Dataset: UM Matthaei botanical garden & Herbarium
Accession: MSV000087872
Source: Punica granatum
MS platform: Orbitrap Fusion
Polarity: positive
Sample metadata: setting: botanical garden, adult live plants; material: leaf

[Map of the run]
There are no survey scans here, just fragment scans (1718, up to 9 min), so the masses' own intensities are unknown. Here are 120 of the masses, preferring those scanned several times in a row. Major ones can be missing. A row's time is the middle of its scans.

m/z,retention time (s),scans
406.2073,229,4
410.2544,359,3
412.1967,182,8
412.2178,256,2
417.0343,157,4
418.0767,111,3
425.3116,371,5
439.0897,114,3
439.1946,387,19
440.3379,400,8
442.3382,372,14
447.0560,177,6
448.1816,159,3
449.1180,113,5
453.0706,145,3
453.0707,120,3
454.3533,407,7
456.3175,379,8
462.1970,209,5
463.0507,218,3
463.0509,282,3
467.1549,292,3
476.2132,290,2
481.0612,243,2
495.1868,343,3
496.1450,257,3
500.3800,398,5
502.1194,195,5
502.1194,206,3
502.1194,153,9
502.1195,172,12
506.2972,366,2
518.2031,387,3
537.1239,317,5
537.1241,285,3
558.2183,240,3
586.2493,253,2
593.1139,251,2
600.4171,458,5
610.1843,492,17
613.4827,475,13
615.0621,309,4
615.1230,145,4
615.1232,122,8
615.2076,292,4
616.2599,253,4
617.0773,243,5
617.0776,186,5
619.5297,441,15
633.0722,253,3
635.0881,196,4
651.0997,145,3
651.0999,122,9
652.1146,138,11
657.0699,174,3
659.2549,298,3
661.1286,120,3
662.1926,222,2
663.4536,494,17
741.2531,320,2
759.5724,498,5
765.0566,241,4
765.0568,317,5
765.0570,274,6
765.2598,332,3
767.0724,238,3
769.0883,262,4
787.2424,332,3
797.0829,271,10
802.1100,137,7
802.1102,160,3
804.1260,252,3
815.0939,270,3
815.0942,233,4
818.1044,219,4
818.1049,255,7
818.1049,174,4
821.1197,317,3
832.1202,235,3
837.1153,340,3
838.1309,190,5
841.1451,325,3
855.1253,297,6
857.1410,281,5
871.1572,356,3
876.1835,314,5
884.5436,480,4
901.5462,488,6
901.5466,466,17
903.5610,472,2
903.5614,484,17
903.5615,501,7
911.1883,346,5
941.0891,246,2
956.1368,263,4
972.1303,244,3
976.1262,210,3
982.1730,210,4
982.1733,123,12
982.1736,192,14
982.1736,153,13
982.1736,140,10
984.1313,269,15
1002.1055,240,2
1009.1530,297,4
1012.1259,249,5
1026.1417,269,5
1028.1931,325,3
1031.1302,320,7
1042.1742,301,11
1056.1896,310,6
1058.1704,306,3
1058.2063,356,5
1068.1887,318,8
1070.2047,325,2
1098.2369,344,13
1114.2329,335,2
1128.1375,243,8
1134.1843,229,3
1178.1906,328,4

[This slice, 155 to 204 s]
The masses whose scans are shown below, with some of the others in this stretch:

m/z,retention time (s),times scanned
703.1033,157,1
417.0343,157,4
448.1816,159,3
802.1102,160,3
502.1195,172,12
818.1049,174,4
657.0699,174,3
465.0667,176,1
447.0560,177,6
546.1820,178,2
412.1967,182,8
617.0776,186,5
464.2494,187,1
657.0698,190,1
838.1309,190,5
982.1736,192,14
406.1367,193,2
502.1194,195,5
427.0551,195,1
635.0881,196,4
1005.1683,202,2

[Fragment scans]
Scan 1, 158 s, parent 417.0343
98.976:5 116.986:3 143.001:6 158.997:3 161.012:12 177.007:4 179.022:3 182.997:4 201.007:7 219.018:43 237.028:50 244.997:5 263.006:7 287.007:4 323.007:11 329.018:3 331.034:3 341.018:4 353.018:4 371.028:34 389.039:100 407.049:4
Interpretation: Reads as metal adduct ion.

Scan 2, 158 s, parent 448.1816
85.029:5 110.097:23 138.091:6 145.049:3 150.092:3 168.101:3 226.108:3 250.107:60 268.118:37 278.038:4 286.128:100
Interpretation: Tentative composition C19H30NO11+.
Fragment ions:
85.029 C4H5O2+
110.097 C7H12N+
138.091 C8H12NO+
250.107 C13H16NO4+
268.118 C13H18NO5+
286.128 C13H20NO6+

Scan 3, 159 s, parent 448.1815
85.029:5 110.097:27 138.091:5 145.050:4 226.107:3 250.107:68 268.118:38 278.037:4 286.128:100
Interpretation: Tentative composition C19H30NO11+.
Fragment ions:
85.029 C4H5O2+
110.097 C7H12N+
138.091 C8H12NO+
145.050 C6H9O4+
250.107 C13H16NO4+
268.118 C13H18NO5+
286.128 C13H20NO6+

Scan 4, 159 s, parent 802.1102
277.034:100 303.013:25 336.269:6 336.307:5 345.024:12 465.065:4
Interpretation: Likely formula C34H24O22 ([M+NH4]+, ion C34H28NO22+). Class: Tannins.
Candidates for C34H24O22 [M+NH4]+, with the chance of each:
Pedunculagin, O=C1OCC2OC(O)C3OC(=O)c4cc(O)c(O)c(O)c4-c4c(cc(O)c(O)c4O)C(=O)OC3C2OC(=O)c2cc(O)c(O)c(O)c2-c2c1cc(O)c(O)c2O (53%)
Casuariin, O=C1OCC(O)C(C2OC(=O)c3cc(O)c(O)c(O)c3-c3c(O)c(O)c(O)c4c3C(=O)OC2C4O)OC(=O)c2cc(O)c(O)c(O)c2-c2c1cc(O)c(O)c2O (8%)
other (39%)
Fragment ions:
277.034 C13H9O7+
345.024 C16H9O9+

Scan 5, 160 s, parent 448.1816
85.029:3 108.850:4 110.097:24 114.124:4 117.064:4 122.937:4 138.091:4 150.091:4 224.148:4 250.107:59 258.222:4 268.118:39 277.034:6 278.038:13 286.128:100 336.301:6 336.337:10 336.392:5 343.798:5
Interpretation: Tentative composition C19H30NO11+.
Fragment ions:
110.097 C7H12N+
138.091 C8H12NO+
250.107 C13H16NO4+
268.118 C13H18NO5+
286.128 C13H20NO6+

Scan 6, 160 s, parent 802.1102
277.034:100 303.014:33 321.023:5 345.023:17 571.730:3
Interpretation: Likely formula C34H24O22 ([M+NH4]+, ion C34H28NO22+). Class: Tannins.
Candidates for C34H24O22 [M+NH4]+, with the chance of each:
Pedunculagin, O=C1OCC2OC(O)C3OC(=O)c4cc(O)c(O)c(O)c4-c4c(cc(O)c(O)c4O)C(=O)OC3C2OC(=O)c2cc(O)c(O)c(O)c2-c2c1cc(O)c(O)c2O (53%)
Casuariin, O=C1OCC(O)C(C2OC(=O)c3cc(O)c(O)c(O)c3-c3c(O)c(O)c(O)c4c3C(=O)OC2C4O)OC(=O)c2cc(O)c(O)c(O)c2-c2c1cc(O)c(O)c2O (8%)
other (39%)
Fragment ions:
277.034 C13H9O7+
321.023 C14H9O9+
345.023 C16H9O9+

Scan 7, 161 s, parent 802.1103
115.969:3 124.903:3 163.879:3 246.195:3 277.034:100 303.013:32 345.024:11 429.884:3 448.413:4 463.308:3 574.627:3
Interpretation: Likely formula C34H24O22 ([M+NH4]+, ion C34H28NO22+). Class: Tannins.
Candidates for C34H24O22 [M+NH4]+, with the chance of each:
Pedunculagin, O=C1OCC2OC(O)C3OC(=O)c4cc(O)c(O)c(O)c4-c4c(cc(O)c(O)c4O)C(=O)OC3C2OC(=O)c2cc(O)c(O)c(O)c2-c2c1cc(O)c(O)c2O (53%)
Casuariin, O=C1OCC(O)C(C2OC(=O)c3cc(O)c(O)c(O)c3-c3c(O)c(O)c(O)c4c3C(=O)OC2C4O)OC(=O)c2cc(O)c(O)c(O)c2-c2c1cc(O)c(O)c2O (8%)
other (39%)
Fragment ions:
277.034 C13H9O7+
345.024 C16H9O9+

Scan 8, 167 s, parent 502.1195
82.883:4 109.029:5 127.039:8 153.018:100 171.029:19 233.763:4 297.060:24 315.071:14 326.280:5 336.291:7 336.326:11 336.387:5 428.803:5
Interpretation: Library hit: [3,4,5-trihydroxy-6-(3,4,5-trihydroxybenzoyl)oxyoxan-2-yl]methyl 3,4,5-trihydroxybenzoate; C20H20O14; [M+NH4]+; c1c(C(=O)OCC2OC(OC(=O)c3cc(O)c(O)c(O)c3)C(O)C(O)C2O)cc(O)c(O)c1O. A positional isomer or stereoisomer could give the same spectrum. (Tannins).
Fragment ions:
109.029 C6H5O2+
153.018 C7H5O4+
171.029 C7H7O5+
297.060 C13H13O8+
315.071 C13H15O9+

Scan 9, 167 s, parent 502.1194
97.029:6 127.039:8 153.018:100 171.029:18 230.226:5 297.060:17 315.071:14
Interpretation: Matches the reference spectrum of [3,4,5-trihydroxy-6-(3,4,5-trihydroxybenzoyl)oxyoxan-2-yl]methyl 3,4,5-trihydroxybenzoate. Formula C20H20O14, ion [M+NH4]+, structure O=C(OCC1OC(OC(=O)c2cc(O)c(O)c(O)c2)C(O)C(O)C1O)c1cc(O)c(O)c(O)c1. Isomers are not excluded. Belongs to Phenylpropanoids and polyketides / Tannins.
Fragment ions:
97.029 C5H5O2+
153.018 C7H5O4+
171.029 C7H7O5+
297.060 C13H13O8+
315.071 C13H15O9+

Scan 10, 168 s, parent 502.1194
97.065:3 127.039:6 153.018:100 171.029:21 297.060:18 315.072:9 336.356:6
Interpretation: Neutral formula C20H20O14 ([M+NH4]+); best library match [3,4,5-trihydroxy-6-(3,4,5-trihydroxybenzoyl)oxyoxan-2-yl]methyl 3,4,5-trihydroxybenzoate, SMILES O=C(OCC1OC(OC(=O)c2cc(O)c(O)c(O)c2)C(O)C(O)C1O)c1cc(O)c(O)c(O)c1. A positional isomer or stereoisomer could give the same spectrum. Class: Tannins.
Fragment ions:
153.018 C7H5O4+
171.029 C7H7O5+
297.060 C13H13O8+
315.072 C13H15O9+

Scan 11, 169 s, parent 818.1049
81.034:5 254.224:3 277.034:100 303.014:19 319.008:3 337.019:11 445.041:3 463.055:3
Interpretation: Likely formula C34H24O23 ([M+NH4]+, ion C34H28NO23+). Class: Tannins.
Fragment ions:
81.034 C5H5O+
277.034 C13H9O7+
337.019 C14H9O10+

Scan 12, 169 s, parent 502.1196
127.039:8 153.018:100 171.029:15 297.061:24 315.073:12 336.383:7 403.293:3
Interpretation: Neutral formula C20H20O14 ([M+NH4]+); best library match [3,4,5-trihydroxy-6-(3,4,5-trihydroxybenzoyl)oxyoxan-2-yl]methyl 3,4,5-trihydroxybenzoate, SMILES c1(C(=O)OCC2OC(OC(=O)c3cc(O)c(O)c(O)c3)C(O)C(O)C2O)cc(O)c(O)c(O)c1. Regioisomers cannot be ruled out by MS2. Compound class: Phenylpropanoids and polyketides > Tannins.
Fragment ions:
153.018 C7H5O4+
171.029 C7H7O5+
297.061 C13H13O8+
315.073 C16H13NO6+•

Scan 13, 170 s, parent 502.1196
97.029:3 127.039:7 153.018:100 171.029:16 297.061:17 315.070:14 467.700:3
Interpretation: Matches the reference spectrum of [3,4,5-trihydroxy-6-(3,4,5-trihydroxybenzoyl)oxyoxan-2-yl]methyl 3,4,5-trihydroxybenzoate. Formula C20H20O14, ion [M+NH4]+, structure O=C(OCC1OC(OC(=O)c2cc(O)c(O)c(O)c2)C(O)C(O)C1O)c1cc(O)c(O)c(O)c1. Stereochemistry is not determined. (Phenylpropanoids and polyketides / Tannins).
Fragment ions:
97.029 C5H5O2+
153.018 C7H5O4+
171.029 C7H7O5+
297.061 C13H13O8+
315.070 C13H15O9+

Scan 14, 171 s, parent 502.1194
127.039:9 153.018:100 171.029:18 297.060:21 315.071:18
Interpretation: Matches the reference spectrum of [3,4,5-trihydroxy-6-(3,4,5-trihydroxybenzoyl)oxyoxan-2-yl]methyl 3,4,5-trihydroxybenzoate. Formula C20H20O14, ion [M+NH4]+, structure O=C(OCC1OC(OC(=O)c2cc(O)c(O)c(O)c2)C(O)C(O)C1O)c1cc(O)c(O)c(O)c1. Stereochemistry is not determined. Compound class: Phenylpropanoids and polyketides > Tannins.
Fragment ions:
153.018 C7H5O4+
171.029 C7H7O5+
297.060 C13H13O8+
315.071 C13H15O9+

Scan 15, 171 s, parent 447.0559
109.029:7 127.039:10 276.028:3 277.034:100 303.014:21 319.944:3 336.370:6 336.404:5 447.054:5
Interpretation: The ion is C20H15O12+. Class: Tannins.
Fragment ions:
109.029 C6H5O2+
277.034 C13H9O7+
447.054 C20H15O12+ precursor

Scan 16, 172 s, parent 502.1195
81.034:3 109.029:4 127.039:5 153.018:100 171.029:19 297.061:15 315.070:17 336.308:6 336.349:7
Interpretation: Level 2: [3,4,5-trihydroxy-6-(3,4,5-trihydroxybenzoyl)oxyoxan-2-yl]methyl 3,4,5-trihydroxybenzoate | C20H20O14 | [M+NH4]+ | C1(OC(=O)c2cc(O)c(O)c(O)c2)OC(COC(=O)c2cc(O)c(O)c(O)c2)C(O)C(O)C1O Isomers are not excluded. Compound class: Phenylpropanoids and polyketides > Tannins.
Fragment ions:
81.034 C5H5O+
109.029 C6H5O2+
153.018 C7H5O4+
171.029 C7H7O5+
297.061 C13H13O8+
315.070 C13H15O9+

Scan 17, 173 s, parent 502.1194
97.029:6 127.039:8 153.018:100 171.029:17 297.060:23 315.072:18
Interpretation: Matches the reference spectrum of [3,4,5-trihydroxy-6-(3,4,5-trihydroxybenzoyl)oxyoxan-2-yl]methyl 3,4,5-trihydroxybenzoate. Formula C20H20O14, ion [M+NH4]+, structure O=C(OCC1OC(OC(=O)c2cc(O)c(O)c(O)c2)C(O)C(O)C1O)c1cc(O)c(O)c(O)c1. A positional isomer or stereoisomer could give the same spectrum. Class: Phenylpropanoids and polyketides > Tannins.
Fragment ions:
97.029 C5H5O2+
153.018 C7H5O4+
171.029 C7H7O5+
297.060 C13H13O8+
315.072 C13H15O9+

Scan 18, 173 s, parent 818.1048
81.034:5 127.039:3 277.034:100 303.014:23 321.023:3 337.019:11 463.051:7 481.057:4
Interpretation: Likely formula C34H24O23 ([M+NH4]+, ion C34H28NO23+). Class: Tannins.
Fragment ions:
81.034 C5H5O+
277.034 C13H9O7+
337.019 C14H9O10+
463.051 C20H15O13+

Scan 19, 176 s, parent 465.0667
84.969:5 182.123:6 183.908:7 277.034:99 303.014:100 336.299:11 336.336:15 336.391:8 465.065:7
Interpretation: Tentative composition C20H17O13+. Class: Tannins.
Candidates for C20H18O14 [M+H-H2O]+, with the chance of each:
O=C1OC2C(O)OC(CO)C(O)C2OC(=O)c2cc(O)c(O)c(O)c2-c2c1cc(O)c(O)c2O (20%)
other (80%)
Fragment ions:
277.034 C13H9O7+
465.065 C20H17O13+ precursor

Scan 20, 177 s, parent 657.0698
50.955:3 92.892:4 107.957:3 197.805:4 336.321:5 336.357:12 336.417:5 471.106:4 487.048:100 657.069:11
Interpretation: Likely Corilagin, O=C(OC1OC2COC(=O)c3cc(O)c(O)c(O)c3-c3c(cc(O)c(O)c3O)C(=O)OC(C2O)C1O)c1cc(O)c(O)c(O)c1 or a close isomer (C27H22O18, [M+Na]+). Class: Tannins.
Candidates for C27H22O18 [M+Na]+, with the chance of each:
Corilagin, O=C(OC1OC2COC(=O)c3cc(O)c(O)c(O)c3-c3c(cc(O)c(O)c3O)C(=O)OC(C2O)C1O)c1cc(O)c(O)c(O)c1 (21%)
other (79%)
Fragment ions:
487.048 C20H16NaO13+
657.069 C27H22NaO18+ precursor

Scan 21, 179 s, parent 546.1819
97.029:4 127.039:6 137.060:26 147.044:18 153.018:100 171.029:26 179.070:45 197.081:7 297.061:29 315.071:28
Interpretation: Likely formula C23H28O14 ([M+NH4]+, ion C23H32NO14+).
Candidates for C23H28O14 [M+NH4]+, with the chance of each:
Debenzoylgalloylpaeoniflorin, CC12CC3(O)OC(O1)C1(CO)C3CC21OC1OC(COC(=O)c2cc(O)c(O)c(O)c2)C(O)C(O)C1O (19%)
COc1cc(C(O)C(CO)OC2OC(COC(=O)c3cc(O)c(O)c(O)c3)C(O)C(O)C2O)ccc1O (13%)
COc1ccc(C(O)C(O)CO)cc1OC1OC(COC(=O)c2cc(O)c(O)c(O)c2)C(O)C(O)C1O (6%)
CC12CC(O)C3CC1(OC1OC(COC(=O)c4cc(O)c(O)c(O)c4)C(O)C(O)C1O)C3(CO)C(=O)O2 (5%)
COc1cc(C(O)C(O)CO)ccc1OC1OC(COC(=O)c2cc(O)c(O)c(O)c2)C(O)C(O)C1O (in silico) (4%)
other (53%)
Fragment ions:
137.060 C8H9O2+
147.044 C9H7O2+
153.018 C7H5O4+
171.029 C7H7O5+
179.070 C10H11O3+
197.081 C10H13O4+
297.061 C13H13O8+
315.071 C13H15O9+

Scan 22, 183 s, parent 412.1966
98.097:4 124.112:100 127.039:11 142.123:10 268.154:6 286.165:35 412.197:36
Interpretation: The ion is C20H30NO8+.
Fragment ions:
124.112 C8H14N+
142.123 C8H16NO+
268.154 C14H22NO4+
286.165 C14H24NO5+
412.197 C20H30NO8+ precursor

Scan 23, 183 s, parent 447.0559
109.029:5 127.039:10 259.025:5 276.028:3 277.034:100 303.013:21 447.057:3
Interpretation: The ion is C20H15O12+. Class: Tannins.
Fragment ions:
109.029 C6H5O2+
259.025 C13H7O6+
277.034 C13H9O7+
447.057 C20H15O12+ precursor

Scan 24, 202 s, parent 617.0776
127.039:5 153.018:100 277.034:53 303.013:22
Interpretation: The ion is C27H21O17+. Class: Tannins.
Fragment ions:
153.018 C7H5O4+
277.034 C13H9O7+

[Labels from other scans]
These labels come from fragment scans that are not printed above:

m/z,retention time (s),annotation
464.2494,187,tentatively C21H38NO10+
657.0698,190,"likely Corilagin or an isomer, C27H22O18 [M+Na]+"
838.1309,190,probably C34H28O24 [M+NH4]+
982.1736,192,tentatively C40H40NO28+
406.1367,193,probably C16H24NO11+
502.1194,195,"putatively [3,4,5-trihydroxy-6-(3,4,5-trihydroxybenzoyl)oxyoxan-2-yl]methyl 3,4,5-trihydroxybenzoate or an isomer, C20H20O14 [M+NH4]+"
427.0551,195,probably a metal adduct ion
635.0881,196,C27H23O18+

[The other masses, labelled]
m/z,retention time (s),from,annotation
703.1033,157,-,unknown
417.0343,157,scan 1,probably a metal adduct ion
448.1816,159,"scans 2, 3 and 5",tentatively C19H30NO11+
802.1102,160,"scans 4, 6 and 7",probably C34H24O22 [M+NH4]+
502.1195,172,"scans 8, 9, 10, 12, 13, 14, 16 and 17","putatively [3,4,5-trihydroxy-6-(3,4,5-trihydroxybenzoyl)oxyoxan-2-yl]methyl 3,4,5-trihydroxybenzoate or an isomer, C20H20O14 [M+NH4]+"
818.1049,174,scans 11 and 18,probably C34H24O23 [M+NH4]+
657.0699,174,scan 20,"likely Corilagin or an isomer, C27H22O18 [M+Na]+"
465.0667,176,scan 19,tentatively C20H17O13+
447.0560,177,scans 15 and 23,C20H15O12+
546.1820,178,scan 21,probably C23H28O14 [M+NH4]+
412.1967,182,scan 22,C20H30NO8+
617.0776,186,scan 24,C27H21O17+
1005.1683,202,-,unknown